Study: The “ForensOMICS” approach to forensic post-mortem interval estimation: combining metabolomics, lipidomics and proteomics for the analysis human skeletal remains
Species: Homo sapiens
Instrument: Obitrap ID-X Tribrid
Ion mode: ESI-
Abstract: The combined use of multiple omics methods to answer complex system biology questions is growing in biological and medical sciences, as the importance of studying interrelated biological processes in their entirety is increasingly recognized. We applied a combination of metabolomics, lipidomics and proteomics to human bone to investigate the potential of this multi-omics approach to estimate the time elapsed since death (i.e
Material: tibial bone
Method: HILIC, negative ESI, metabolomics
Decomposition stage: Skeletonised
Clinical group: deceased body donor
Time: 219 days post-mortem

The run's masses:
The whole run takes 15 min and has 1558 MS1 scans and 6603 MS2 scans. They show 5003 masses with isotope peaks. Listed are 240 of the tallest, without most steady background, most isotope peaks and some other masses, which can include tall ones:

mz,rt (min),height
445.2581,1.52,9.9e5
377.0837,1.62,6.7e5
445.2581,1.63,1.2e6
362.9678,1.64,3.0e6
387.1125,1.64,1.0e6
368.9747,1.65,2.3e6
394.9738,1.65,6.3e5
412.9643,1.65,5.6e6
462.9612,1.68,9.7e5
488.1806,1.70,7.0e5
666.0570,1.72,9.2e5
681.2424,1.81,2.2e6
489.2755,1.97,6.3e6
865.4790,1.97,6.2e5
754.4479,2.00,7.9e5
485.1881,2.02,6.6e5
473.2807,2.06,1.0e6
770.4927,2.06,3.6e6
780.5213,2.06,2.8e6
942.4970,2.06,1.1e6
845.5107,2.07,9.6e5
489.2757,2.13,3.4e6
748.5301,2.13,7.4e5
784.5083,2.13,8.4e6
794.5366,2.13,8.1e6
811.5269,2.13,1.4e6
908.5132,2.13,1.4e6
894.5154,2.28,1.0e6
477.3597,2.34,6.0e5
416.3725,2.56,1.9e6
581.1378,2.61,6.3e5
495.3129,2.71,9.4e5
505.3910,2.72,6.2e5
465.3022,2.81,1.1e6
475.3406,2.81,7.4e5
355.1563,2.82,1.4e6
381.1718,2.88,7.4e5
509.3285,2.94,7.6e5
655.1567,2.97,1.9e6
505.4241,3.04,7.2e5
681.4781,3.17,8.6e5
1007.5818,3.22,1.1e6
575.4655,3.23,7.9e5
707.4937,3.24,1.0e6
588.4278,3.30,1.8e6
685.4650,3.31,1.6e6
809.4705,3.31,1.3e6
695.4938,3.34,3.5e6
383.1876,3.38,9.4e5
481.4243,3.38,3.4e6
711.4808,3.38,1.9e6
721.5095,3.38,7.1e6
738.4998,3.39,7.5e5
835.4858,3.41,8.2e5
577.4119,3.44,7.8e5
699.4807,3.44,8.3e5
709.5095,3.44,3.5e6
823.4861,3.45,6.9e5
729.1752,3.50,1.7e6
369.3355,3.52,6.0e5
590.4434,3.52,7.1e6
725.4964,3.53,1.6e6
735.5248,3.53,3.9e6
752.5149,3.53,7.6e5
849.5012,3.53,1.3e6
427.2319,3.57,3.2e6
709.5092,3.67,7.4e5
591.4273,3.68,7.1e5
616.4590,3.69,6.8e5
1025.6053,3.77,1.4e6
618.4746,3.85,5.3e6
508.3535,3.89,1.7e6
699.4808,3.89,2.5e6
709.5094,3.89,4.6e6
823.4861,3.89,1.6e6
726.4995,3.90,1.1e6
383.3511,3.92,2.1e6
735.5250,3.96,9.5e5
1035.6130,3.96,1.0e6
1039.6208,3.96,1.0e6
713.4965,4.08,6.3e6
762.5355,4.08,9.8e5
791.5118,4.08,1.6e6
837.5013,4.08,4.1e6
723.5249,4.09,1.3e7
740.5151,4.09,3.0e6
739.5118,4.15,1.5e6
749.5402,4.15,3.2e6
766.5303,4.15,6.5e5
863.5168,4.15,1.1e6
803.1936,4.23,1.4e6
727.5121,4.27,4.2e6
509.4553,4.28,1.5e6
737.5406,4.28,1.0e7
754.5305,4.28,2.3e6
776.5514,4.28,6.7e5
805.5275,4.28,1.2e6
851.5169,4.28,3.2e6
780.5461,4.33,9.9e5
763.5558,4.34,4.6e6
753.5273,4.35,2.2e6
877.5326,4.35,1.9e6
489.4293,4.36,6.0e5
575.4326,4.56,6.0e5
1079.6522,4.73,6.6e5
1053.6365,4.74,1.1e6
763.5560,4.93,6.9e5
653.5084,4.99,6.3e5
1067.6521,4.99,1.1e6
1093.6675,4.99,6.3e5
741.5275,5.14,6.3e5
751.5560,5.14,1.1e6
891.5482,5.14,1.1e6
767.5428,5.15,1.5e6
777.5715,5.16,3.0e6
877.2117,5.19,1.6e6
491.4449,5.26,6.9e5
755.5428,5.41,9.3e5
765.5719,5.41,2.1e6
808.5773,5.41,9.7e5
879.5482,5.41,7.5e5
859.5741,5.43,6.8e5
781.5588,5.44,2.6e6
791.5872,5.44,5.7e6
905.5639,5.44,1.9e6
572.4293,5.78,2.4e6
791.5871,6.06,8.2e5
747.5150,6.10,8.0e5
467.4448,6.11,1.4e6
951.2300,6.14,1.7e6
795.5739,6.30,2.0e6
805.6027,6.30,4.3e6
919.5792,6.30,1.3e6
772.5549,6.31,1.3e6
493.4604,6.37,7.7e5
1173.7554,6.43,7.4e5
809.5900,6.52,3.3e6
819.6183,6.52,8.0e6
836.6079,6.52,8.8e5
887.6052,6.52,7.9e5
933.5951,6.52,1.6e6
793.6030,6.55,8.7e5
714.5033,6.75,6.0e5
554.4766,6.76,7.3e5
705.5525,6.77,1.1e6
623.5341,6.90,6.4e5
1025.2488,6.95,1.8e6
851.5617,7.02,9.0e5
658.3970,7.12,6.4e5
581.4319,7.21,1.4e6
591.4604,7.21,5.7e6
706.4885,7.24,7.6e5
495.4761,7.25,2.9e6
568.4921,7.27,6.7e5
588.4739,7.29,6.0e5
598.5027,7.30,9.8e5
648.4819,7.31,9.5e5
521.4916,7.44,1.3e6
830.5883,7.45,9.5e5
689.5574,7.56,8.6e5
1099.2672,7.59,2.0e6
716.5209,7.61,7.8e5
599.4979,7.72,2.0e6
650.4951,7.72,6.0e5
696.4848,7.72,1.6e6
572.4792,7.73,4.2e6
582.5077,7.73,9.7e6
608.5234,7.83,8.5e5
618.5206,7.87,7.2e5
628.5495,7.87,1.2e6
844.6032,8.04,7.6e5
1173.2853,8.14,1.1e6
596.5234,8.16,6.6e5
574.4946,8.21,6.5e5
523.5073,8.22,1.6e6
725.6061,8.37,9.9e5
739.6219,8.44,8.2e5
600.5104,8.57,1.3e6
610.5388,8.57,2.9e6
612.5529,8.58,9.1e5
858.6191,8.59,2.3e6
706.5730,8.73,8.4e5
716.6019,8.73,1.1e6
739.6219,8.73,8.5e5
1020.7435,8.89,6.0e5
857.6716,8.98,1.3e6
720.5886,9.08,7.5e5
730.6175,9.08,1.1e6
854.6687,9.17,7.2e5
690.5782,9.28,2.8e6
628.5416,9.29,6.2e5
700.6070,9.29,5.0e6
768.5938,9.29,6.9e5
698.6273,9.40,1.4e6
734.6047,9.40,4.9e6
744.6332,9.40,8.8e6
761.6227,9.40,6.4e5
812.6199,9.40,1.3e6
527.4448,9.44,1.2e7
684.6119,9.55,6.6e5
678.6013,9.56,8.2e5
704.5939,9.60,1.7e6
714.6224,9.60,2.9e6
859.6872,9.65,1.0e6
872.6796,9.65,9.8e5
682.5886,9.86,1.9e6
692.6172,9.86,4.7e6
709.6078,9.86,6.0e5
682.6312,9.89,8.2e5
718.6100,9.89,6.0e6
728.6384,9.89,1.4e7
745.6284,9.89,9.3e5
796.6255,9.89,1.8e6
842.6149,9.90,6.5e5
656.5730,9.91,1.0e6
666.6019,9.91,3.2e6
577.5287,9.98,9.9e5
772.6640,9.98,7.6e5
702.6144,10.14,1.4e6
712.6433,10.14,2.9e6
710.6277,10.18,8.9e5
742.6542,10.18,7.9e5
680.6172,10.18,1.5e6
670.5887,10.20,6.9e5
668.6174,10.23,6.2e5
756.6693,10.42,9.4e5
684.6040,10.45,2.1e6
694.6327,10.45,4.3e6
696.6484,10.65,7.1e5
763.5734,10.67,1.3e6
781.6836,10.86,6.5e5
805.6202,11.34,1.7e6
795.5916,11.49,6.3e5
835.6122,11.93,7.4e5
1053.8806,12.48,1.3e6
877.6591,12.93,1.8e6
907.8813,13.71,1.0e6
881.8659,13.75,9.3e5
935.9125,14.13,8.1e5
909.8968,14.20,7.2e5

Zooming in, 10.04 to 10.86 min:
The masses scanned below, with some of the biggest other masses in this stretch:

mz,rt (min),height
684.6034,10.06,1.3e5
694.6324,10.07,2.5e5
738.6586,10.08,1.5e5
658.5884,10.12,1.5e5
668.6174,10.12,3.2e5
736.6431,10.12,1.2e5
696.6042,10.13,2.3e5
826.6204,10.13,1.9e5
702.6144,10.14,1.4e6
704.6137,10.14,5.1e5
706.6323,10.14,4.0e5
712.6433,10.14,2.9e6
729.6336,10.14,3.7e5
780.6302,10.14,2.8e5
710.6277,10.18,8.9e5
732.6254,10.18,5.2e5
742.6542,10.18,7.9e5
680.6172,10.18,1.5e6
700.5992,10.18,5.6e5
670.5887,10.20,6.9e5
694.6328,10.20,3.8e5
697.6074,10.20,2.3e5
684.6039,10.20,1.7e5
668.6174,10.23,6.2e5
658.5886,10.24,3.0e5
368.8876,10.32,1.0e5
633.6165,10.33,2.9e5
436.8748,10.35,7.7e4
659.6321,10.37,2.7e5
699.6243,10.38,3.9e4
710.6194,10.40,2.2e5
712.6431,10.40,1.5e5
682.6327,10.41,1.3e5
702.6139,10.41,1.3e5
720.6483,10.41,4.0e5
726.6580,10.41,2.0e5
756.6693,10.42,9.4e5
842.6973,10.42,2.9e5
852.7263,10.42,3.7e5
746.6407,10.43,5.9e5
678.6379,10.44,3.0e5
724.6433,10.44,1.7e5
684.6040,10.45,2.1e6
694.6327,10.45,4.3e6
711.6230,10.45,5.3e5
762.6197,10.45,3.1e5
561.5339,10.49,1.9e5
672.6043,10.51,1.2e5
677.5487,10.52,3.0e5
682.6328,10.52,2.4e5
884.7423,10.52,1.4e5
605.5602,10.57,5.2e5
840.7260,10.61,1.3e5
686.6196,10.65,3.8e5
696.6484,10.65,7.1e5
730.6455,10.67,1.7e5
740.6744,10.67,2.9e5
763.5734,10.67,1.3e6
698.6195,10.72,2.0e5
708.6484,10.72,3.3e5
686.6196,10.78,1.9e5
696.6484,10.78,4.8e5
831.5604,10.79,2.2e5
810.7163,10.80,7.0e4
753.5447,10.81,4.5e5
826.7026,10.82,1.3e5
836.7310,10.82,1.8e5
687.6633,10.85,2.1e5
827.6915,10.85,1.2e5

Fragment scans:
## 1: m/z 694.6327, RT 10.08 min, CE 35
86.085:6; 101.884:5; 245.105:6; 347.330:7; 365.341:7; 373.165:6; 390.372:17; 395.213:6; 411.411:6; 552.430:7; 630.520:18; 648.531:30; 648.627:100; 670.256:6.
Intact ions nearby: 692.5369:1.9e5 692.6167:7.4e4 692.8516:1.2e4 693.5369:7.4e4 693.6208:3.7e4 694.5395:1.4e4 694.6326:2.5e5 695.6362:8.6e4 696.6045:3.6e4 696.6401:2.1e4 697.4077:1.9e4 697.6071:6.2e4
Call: The ion is C43H84NO5-. Likely class: Sphingolipids.
Annotated peaks: 648.627 = C42H82NO3- (CH2O2 lost); 390.372 = C26H48NO-; 365.341 = C24H45O2-; 347.330 = C24H43O-

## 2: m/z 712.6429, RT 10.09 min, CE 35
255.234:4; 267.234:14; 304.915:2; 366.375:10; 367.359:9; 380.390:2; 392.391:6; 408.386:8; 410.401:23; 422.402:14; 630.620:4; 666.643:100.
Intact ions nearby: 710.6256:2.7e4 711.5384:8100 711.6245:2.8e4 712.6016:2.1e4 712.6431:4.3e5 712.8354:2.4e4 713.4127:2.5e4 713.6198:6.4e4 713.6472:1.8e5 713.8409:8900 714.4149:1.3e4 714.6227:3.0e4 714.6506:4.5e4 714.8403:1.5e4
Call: C43H86NO6-; most likely C42H85NO4 as [M+HCOO]-. No structure assigned. Likely class: Sphingolipids.
Annotated peaks: 666.643 = C42H84NO4- (CH2O2 lost); 422.402 = C27H52NO2-; 410.401 = C26H52NO2-; 408.386 = C26H50NO2-; 392.391 = C26H50NO-; 367.359 = C24H47O2-; 366.375 = C24H48NO-; 267.234 = C17H31O2-; 255.234 = C16H31O2-

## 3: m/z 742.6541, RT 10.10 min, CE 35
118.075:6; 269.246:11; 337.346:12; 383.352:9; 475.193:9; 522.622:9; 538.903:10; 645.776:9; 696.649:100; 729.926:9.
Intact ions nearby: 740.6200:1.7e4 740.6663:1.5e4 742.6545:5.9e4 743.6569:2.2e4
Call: The ion is C44H88NO7-.
Annotated peaks: 696.649 = C43H86NO5- (CH2O2 lost); 383.352 = C24H47O3-; 337.346 = C23H45O-; 269.246 = C17H33O2-

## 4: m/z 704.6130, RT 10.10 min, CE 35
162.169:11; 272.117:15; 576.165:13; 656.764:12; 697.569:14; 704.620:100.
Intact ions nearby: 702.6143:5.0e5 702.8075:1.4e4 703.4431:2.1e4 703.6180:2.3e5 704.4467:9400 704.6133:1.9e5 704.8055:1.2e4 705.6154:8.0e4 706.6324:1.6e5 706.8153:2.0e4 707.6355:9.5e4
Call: Best ion formula, uncertain: C42H83NNaO5-. Another ion of the same compound would help confirm this.

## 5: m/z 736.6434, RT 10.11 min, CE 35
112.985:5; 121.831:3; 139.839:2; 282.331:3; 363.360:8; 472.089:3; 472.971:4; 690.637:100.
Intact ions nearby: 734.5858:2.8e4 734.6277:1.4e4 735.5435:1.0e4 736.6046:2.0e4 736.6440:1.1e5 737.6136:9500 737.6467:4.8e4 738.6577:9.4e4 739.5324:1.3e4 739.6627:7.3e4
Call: The ion is C45H86NO6-.
Annotated peaks: 690.637 = C44H84NO4- (CH2O2 lost); 363.360 = C25H47O-

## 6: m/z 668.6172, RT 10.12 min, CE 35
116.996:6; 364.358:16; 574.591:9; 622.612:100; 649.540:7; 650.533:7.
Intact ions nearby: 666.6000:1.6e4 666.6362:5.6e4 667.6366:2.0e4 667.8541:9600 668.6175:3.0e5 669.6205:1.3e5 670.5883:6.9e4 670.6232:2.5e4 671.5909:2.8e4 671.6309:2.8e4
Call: The ion is C41H82NO5-. Likely class: Sphingolipids.
Annotated peaks: 622.612 = C40H80NO3- (CH2O2 lost); 574.591 = C39H76NO- (C2H6O4 lost); 364.358 = C24H46NO-

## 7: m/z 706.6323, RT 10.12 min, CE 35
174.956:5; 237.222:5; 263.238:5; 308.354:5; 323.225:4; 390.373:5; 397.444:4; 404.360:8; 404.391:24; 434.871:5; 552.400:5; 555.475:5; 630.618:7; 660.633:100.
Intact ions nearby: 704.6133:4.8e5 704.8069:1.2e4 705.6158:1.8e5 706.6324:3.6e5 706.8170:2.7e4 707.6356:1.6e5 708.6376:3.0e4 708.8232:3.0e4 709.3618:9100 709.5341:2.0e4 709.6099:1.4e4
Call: [M+HCOO]- of Cer 43:2;O2, C43H83NO3.
Annotated peaks: 660.633 = C43H82NO3- (CH2O2 lost); 630.618 = C42H80NO2- (C2H4O3 lost); 404.391 = C27H50NO-; 390.373 = C26H48NO-; 263.238 = C18H31O-; 237.222 = C16H29O-

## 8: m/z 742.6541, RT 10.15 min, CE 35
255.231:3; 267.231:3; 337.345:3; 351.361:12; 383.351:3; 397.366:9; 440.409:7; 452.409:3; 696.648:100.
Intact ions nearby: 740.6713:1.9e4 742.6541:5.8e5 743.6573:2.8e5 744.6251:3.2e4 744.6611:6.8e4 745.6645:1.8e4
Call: The ion is C44H88NO7-. Likely class: Sphingolipids.
Annotated peaks: 696.648 = C43H86NO5- (CH2O2 lost); 440.409 = C27H54NO3-; 397.366 = C25H49O3-; 351.361 = C24H47O-

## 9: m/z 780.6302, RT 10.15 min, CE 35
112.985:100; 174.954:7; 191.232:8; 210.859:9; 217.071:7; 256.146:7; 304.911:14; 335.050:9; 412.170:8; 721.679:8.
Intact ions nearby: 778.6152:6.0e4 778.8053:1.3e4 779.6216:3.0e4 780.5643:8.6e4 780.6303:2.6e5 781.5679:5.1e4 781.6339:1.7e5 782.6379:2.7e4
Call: Elutes with scan 2, and the two masses fit one molecule, C42H85NO4, as [M+HCOO]- there and [M+HCOO+HCOONa]- here. The ion is then C44H87NNaO8-.
Annotated peaks: 217.071 = C9H13O6-; 112.985 = C2H2NaO4-

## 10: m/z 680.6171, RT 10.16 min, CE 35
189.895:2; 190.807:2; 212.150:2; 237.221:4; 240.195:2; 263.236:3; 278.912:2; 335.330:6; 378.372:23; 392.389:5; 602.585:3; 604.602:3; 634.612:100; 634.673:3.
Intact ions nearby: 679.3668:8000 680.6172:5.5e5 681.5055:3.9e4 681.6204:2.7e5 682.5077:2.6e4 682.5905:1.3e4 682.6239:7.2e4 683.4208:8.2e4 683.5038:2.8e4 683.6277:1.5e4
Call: The ion is C42H82NO5-. Likely class: Sphingolipids.
Annotated peaks: 634.612 = C41H80NO3- (CH2O2 lost); 392.389 = C26H50NO-; 378.372 = C25H48NO-; 335.330 = C23H43O-

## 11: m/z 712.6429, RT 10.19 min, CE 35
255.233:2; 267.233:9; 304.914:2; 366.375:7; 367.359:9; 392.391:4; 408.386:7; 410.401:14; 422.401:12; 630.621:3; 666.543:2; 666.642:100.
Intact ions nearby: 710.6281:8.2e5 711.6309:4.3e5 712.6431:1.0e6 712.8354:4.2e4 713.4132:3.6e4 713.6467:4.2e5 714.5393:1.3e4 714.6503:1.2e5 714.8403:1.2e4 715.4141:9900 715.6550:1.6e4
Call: C43H86NO6-; most likely C42H85NO4 as [M+HCOO]-. No structure assigned.
Annotated peaks: 666.642 = C42H84NO4- (CH2O2 lost); 422.401 = C27H52NO2-; 410.401 = C26H52NO2-; 408.386 = C26H50NO2-; 392.391 = C26H50NO-; 367.359 = C24H47O2-; 366.375 = C24H48NO-; 267.233 = C17H31O2-

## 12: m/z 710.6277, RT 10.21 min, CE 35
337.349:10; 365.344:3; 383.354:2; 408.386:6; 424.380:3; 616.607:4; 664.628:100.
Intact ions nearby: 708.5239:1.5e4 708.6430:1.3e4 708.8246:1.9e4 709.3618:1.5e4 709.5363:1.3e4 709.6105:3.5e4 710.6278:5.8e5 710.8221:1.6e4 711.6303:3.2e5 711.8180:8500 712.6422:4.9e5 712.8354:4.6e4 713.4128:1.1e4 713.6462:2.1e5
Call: The ion is C43H84NO6-.
Annotated peaks: 664.628 = C42H82NO4- (CH2O2 lost); 408.386 = C26H50NO2-; 337.349 = C23H45O-

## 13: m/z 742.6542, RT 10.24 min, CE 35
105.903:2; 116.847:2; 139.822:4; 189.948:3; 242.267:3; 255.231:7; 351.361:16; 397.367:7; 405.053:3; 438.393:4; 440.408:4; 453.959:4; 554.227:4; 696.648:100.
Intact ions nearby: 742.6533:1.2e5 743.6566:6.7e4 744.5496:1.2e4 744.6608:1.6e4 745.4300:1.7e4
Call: The ion is C44H88NO7-. Likely class: Sphingolipids.
Annotated peaks: 696.648 = C43H86NO5- (CH2O2 lost); 440.408 = C27H54NO3-; 438.393 = C27H52NO3-; 397.367 = C25H49O3-; 351.361 = C24H47O-; 255.231 = C16H31O2-

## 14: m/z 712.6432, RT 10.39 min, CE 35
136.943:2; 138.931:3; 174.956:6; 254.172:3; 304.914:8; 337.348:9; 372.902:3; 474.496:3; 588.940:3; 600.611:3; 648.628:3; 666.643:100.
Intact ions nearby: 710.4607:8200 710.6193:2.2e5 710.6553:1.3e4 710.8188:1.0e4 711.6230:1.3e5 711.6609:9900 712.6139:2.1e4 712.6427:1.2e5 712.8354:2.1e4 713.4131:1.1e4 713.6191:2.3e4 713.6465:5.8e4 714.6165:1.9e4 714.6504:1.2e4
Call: Likely the lipid Cer 42:0;O3 (C42H85NO4, [M+HCOO]-).
Annotated peaks: 666.643 = C42H84NO4- (CH2O2 lost); 337.348 = C23H45O-

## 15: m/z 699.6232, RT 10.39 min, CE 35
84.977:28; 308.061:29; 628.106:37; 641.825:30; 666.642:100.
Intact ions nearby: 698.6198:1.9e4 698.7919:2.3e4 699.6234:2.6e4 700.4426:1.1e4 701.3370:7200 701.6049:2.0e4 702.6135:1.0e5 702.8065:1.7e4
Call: Reads as inorganic or metal-containing ion.

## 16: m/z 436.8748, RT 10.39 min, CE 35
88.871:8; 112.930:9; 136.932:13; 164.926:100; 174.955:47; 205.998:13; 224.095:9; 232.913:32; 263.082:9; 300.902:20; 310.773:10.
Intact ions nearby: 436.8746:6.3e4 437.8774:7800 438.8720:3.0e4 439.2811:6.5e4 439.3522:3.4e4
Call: Reads as inorganic or metal-containing ion.

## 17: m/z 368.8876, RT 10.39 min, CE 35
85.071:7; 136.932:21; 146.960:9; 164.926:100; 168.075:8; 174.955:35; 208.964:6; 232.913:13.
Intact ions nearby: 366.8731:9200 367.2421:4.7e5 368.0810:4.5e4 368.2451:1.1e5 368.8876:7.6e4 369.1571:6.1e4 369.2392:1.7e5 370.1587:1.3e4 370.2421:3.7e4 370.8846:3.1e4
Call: Reads as inorganic or metal-containing ion. The spectrum may be mixed.

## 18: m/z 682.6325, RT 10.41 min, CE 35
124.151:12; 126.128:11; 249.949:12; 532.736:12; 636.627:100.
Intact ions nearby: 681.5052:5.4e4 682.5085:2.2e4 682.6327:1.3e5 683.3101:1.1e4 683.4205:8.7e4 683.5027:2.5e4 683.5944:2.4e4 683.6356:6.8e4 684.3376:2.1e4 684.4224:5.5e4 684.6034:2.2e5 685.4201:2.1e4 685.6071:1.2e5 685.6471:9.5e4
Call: The ion is C42H84NO5-. Likely class: Sphingolipids.
Annotated peaks: 636.627 = C41H82NO3- (CH2O2 lost); 126.128 = C8H16N-

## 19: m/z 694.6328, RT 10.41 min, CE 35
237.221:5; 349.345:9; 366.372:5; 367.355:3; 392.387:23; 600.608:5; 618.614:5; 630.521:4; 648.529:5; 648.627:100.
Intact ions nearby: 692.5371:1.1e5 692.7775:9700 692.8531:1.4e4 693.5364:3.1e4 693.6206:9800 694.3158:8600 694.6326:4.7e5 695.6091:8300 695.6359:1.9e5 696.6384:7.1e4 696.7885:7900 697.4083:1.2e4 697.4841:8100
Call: The ion is C43H84NO5-. Likely class: Sphingolipids.
Annotated peaks: 648.627 = C42H82NO3- (CH2O2 lost); 618.614 = C41H80NO2- (C2H4O3 lost); 600.608 = C41H78NO- (C2H6O4 lost); 392.387 = C26H50NO-; 366.372 = C24H48NO-; 349.345 = C24H45O-; 237.221 = C16H29O-

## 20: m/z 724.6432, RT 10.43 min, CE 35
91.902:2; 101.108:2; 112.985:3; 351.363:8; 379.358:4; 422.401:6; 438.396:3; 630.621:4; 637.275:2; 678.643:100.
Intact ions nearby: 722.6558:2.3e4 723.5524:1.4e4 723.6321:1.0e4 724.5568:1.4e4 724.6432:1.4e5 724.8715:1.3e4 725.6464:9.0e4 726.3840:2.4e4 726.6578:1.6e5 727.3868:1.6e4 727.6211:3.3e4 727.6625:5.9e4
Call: The ion is C44H86NO6-. Likely class: Sphingolipids.
Annotated peaks: 678.643 = C43H84NO4- (CH2O2 lost); 422.401 = C27H52NO2-; 351.363 = C24H47O-

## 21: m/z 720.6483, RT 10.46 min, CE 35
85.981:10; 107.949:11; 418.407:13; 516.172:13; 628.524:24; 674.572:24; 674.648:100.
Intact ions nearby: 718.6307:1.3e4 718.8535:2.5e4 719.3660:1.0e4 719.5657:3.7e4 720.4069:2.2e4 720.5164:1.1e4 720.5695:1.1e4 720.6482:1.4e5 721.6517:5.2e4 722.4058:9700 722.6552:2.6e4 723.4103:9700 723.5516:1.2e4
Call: [M+HCOO]- of Cer 44:2;O2, C44H85NO3.
Annotated peaks: 674.648 = C44H84NO3- (CH2O2 lost); 418.407 = C28H52NO-

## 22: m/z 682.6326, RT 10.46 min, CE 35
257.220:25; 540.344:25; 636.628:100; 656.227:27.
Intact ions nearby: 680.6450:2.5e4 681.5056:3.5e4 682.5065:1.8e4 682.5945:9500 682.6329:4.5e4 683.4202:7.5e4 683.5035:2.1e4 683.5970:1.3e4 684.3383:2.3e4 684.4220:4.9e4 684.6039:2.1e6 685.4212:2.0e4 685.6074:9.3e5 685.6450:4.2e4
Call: The ion is C42H84NO5-. Likely class: Sphingolipids.
Annotated peaks: 636.628 = C41H82NO3- (CH2O2 lost)

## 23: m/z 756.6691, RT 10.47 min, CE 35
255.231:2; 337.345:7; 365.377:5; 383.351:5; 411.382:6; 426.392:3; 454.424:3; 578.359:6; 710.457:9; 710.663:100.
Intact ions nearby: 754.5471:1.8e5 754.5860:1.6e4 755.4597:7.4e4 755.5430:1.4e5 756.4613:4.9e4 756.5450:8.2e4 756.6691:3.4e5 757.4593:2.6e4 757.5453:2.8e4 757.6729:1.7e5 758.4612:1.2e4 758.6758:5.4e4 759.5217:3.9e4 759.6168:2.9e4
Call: The ion is C45H90NO7-. Likely class: Sphingolipids.
Annotated peaks: 710.663 = C44H88NO5- (CH2O2 lost); 411.382 = C26H51O3-; 383.351 = C24H47O3-; 365.377 = C25H49O-; 337.345 = C23H45O-

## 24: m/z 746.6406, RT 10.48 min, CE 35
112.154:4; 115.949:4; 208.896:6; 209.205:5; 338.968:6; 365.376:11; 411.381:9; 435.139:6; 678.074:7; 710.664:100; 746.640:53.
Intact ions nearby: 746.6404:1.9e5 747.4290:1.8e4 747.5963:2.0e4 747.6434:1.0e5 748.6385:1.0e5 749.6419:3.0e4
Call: [M+Cl]- of Cer 44:0;O4, C44H89NO5.
Annotated peaks: 746.640 = C44H89ClNO5- (precursor); 710.664 = C44H88NO5- (HCl lost); 411.381 = C26H51O3-; 365.376 = C25H49O-

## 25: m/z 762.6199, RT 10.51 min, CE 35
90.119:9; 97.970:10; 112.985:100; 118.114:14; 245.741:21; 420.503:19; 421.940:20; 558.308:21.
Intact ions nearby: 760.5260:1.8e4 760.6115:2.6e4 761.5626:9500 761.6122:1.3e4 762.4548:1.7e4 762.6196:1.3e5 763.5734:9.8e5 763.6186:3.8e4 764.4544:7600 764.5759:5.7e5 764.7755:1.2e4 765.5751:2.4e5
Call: Elutes with scan 19, and together they fit one molecule, C42H83NO3, as [M+HCOO]- there and [M+HCOO+HCOONa]- here. The ion is then C44H85NNaO7-.
Annotated peaks: 112.985 = C2H2NaO4-

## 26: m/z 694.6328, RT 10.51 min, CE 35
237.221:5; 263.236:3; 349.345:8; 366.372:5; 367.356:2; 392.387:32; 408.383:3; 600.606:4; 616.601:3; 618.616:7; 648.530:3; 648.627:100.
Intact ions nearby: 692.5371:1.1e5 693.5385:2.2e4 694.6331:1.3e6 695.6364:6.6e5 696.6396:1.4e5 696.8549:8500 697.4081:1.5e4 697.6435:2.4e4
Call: The ion is C43H84NO5-. Likely class: Sphingolipids.
Annotated peaks: 648.627 = C42H82NO3- (CH2O2 lost); 618.616 = C41H80NO2- (C2H4O3 lost); 392.387 = C26H50NO-; 366.372 = C24H48NO-; 349.345 = C24H45O-; 237.221 = C16H29O-

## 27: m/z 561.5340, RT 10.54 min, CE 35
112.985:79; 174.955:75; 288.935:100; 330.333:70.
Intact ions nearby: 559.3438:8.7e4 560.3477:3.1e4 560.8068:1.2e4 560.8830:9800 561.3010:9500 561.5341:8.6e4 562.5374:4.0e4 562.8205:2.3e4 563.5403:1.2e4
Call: Reads as inorganic or metal-containing ion.

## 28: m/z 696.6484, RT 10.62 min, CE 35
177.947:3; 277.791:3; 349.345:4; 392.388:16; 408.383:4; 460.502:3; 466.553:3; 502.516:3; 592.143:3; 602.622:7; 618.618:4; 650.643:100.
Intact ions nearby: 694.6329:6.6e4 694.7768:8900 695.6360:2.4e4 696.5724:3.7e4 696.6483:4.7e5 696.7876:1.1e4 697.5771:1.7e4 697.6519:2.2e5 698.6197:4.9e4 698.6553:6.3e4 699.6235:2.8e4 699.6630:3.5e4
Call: [M+HCOO]- of C42H85NO3. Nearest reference: Cer 42:0;O2; the fit is partial. Belongs to ceramide.
Annotated peaks: 650.643 = C42H84NO3- (CH2O2 lost); 618.618 = C41H80NO2- (C2H6O3 lost); 408.383 = C26H50NO2-; 392.388 = C26H50NO-; 349.345 = C24H45O-

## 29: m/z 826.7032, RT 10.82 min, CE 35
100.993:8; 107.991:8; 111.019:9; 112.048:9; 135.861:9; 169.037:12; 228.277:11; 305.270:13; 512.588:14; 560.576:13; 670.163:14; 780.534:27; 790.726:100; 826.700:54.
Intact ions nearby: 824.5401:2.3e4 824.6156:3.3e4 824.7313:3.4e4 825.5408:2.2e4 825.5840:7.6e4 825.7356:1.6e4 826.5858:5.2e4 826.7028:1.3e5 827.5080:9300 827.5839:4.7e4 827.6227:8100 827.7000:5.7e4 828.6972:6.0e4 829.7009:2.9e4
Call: Neutral losses: HCl to 790.726.

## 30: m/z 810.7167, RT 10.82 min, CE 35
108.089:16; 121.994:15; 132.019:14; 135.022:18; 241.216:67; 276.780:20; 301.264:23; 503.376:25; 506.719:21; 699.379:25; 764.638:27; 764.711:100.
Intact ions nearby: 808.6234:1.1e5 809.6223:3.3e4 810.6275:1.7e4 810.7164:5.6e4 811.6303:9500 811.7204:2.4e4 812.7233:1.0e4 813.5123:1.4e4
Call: Best ion formula, uncertain: C49H96NO7-.

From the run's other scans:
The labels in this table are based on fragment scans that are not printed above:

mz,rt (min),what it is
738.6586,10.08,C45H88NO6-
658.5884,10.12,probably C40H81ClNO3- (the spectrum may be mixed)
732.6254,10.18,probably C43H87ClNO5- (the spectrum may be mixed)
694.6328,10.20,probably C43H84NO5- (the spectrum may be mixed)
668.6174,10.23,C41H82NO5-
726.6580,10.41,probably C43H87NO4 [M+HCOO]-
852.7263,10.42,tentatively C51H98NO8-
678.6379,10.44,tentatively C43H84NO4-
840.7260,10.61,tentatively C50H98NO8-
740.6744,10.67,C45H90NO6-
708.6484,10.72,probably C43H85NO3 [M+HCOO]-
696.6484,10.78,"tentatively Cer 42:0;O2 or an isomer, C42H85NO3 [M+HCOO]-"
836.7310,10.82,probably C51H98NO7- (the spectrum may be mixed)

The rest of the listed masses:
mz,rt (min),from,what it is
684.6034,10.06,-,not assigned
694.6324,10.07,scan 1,C43H84NO5-
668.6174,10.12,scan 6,C41H82NO5-
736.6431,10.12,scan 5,C45H86NO6-
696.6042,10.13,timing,probably [M+Cl]- of the molecule that gives 706.6323 (Cer 43:2;O2)
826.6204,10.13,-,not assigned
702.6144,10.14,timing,probably [M+Cl]- of the molecule that gives 712.6433 (C42H85NO4)
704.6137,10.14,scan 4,tentatively C42H83NNaO5-
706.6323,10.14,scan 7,"Cer 43:2;O2, C43H83NO3 [M+HCOO]-"
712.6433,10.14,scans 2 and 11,probably C42H85NO4 [M+HCOO]-
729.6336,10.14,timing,probably [M+NO3]- of the molecule that gives 712.6433 (C42H85NO4)
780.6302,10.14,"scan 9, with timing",probably [M+HCOO+HCOONa]- of the molecule that gives 712.6433 (C42H85NO4)
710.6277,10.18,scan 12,C43H84NO6-
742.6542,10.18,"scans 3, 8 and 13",C44H88NO7-
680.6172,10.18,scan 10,"C42H82NO5-, which with 670.5887 and 697.6074 fits [M+HCOO]- of C41H81NO3"
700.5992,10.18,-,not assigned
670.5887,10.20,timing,probably [M+Cl]- of the molecule that gives 680.6172 (C41H81NO3)
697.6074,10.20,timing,probably [M+NO3]- of the molecule that gives 680.6172 (C41H81NO3)
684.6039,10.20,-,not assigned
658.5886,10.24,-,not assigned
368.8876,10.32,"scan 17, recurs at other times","probably an inorganic or metal-containing ion (perhaps background, or a peak's tail)"
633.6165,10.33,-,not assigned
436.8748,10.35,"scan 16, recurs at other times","probably an inorganic or metal-containing ion (perhaps background, or a peak's tail)"
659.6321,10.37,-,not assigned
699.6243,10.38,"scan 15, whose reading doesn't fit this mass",not assigned
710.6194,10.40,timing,probably [M+Cl]- of the molecule that gives 720.6483 (Cer 44:2;O2)
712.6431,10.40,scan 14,"likely Cer 42:0;O3, C42H85NO4 [M+HCOO]-"
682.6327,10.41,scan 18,C42H84NO5-
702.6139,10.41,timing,probably [M+Cl]- of the molecule that gives 712.6431 (likely Cer 42:0;O3)
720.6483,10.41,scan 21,"Cer 44:2;O2, C44H85NO3 [M+HCOO]-"
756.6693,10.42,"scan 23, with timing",probably [M+HCOO]- of the molecule that gives 746.6407 (Cer 44:0;O4)
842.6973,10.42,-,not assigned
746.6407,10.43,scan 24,"Cer 44:0;O4, C44H89NO5 [M+Cl]-"
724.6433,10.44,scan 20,C44H86NO6-
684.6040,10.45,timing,probably [M+Cl]- of the molecule that gives 694.6327 (C42H83NO3)
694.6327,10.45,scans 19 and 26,"C43H84NO5-, which with 684.6040, 711.6230 and 762.6197 fits [M+HCOO]- of C42H83NO3"
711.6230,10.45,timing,probably [M+NO3]- of the molecule that gives 694.6327 (C42H83NO3)
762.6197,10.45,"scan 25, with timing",probably [M+HCOO+HCOONa]- of the molecule that gives 694.6327 (C42H83NO3)
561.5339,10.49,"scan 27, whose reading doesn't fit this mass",not assigned
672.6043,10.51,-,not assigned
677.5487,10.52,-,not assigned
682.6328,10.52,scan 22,C42H84NO5-
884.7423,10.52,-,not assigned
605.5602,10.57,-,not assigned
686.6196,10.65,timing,probably [M+Cl]- of the molecule that gives 696.6484 (tentatively Cer 42:0;O2 or an isomer)
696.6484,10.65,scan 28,"tentatively Cer 42:0;O2 or an isomer, C42H85NO3 [M+HCOO]-"
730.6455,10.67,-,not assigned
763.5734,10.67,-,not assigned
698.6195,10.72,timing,probably [M+Cl]- of the molecule that gives 708.6484 (C43H85NO3)
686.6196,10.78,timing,probably [M+Cl]- of the molecule that gives 696.6484 (tentatively Cer 42:0;O2 or an isomer)
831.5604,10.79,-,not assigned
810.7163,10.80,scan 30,tentatively C49H96NO7-
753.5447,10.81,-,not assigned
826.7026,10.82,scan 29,not assigned
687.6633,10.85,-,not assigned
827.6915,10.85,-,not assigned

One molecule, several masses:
- At 10.14 min, 2 masses probably come from one molecule, Cer 43:2;O2 (C43H83NO3): 706.6323 [M+HCOO]- and 696.6042 [M+Cl]-.
- At 10.14 min, 4 masses probably come from one molecule, C42H85NO4: 712.6433 [M+HCOO]-, 702.6144 [M+Cl]-, 729.6336 [M+NO3]- and 780.6302 [M+HCOO+HCOONa]-.
- At 10.18 min, 3 masses probably come from one molecule, C41H81NO3: 680.6172 [M+HCOO]-, 670.5887 [M+Cl]- and 697.6074 [M+NO3]-.
- At 10.40 min, 2 masses probably come from one molecule, likely Cer 42:0;O3 (C42H85NO4): 712.6431 [M+HCOO]- and 702.6139 [M+Cl]-.
- At 10.41 min, 2 masses probably come from one molecule, Cer 44:2;O2 (C44H85NO3): 720.6483 [M+HCOO]- and 710.6194 [M+Cl]-.
- At 10.43 min, 2 masses probably come from one molecule, Cer 44:0;O4 (C44H89NO5): 746.6407 [M+Cl]- and 756.6693 [M+HCOO]-.
- At 10.45 min, 4 masses probably come from one molecule, C42H83NO3: 694.6327 [M+HCOO]-, 684.6040 [M+Cl]-, 711.6230 [M+NO3]- and 762.6197 [M+HCOO+HCOONa]-.
- At 10.65 min, 2 masses probably come from one molecule, tentatively Cer 42:0;O2 or an isomer (C42H85NO3): 696.6484 [M+HCOO]- and 686.6196 [M+Cl]-.
- At 10.72 min, 2 masses probably come from one molecule, C43H85NO3: 708.6484 [M+HCOO]- and 698.6195 [M+Cl]-.
- At 10.78 min, 2 masses probably come from one molecule, tentatively Cer 42:0;O2 or an isomer (C42H85NO3): 696.6484 [M+HCOO]- and 686.6196 [M+Cl]-.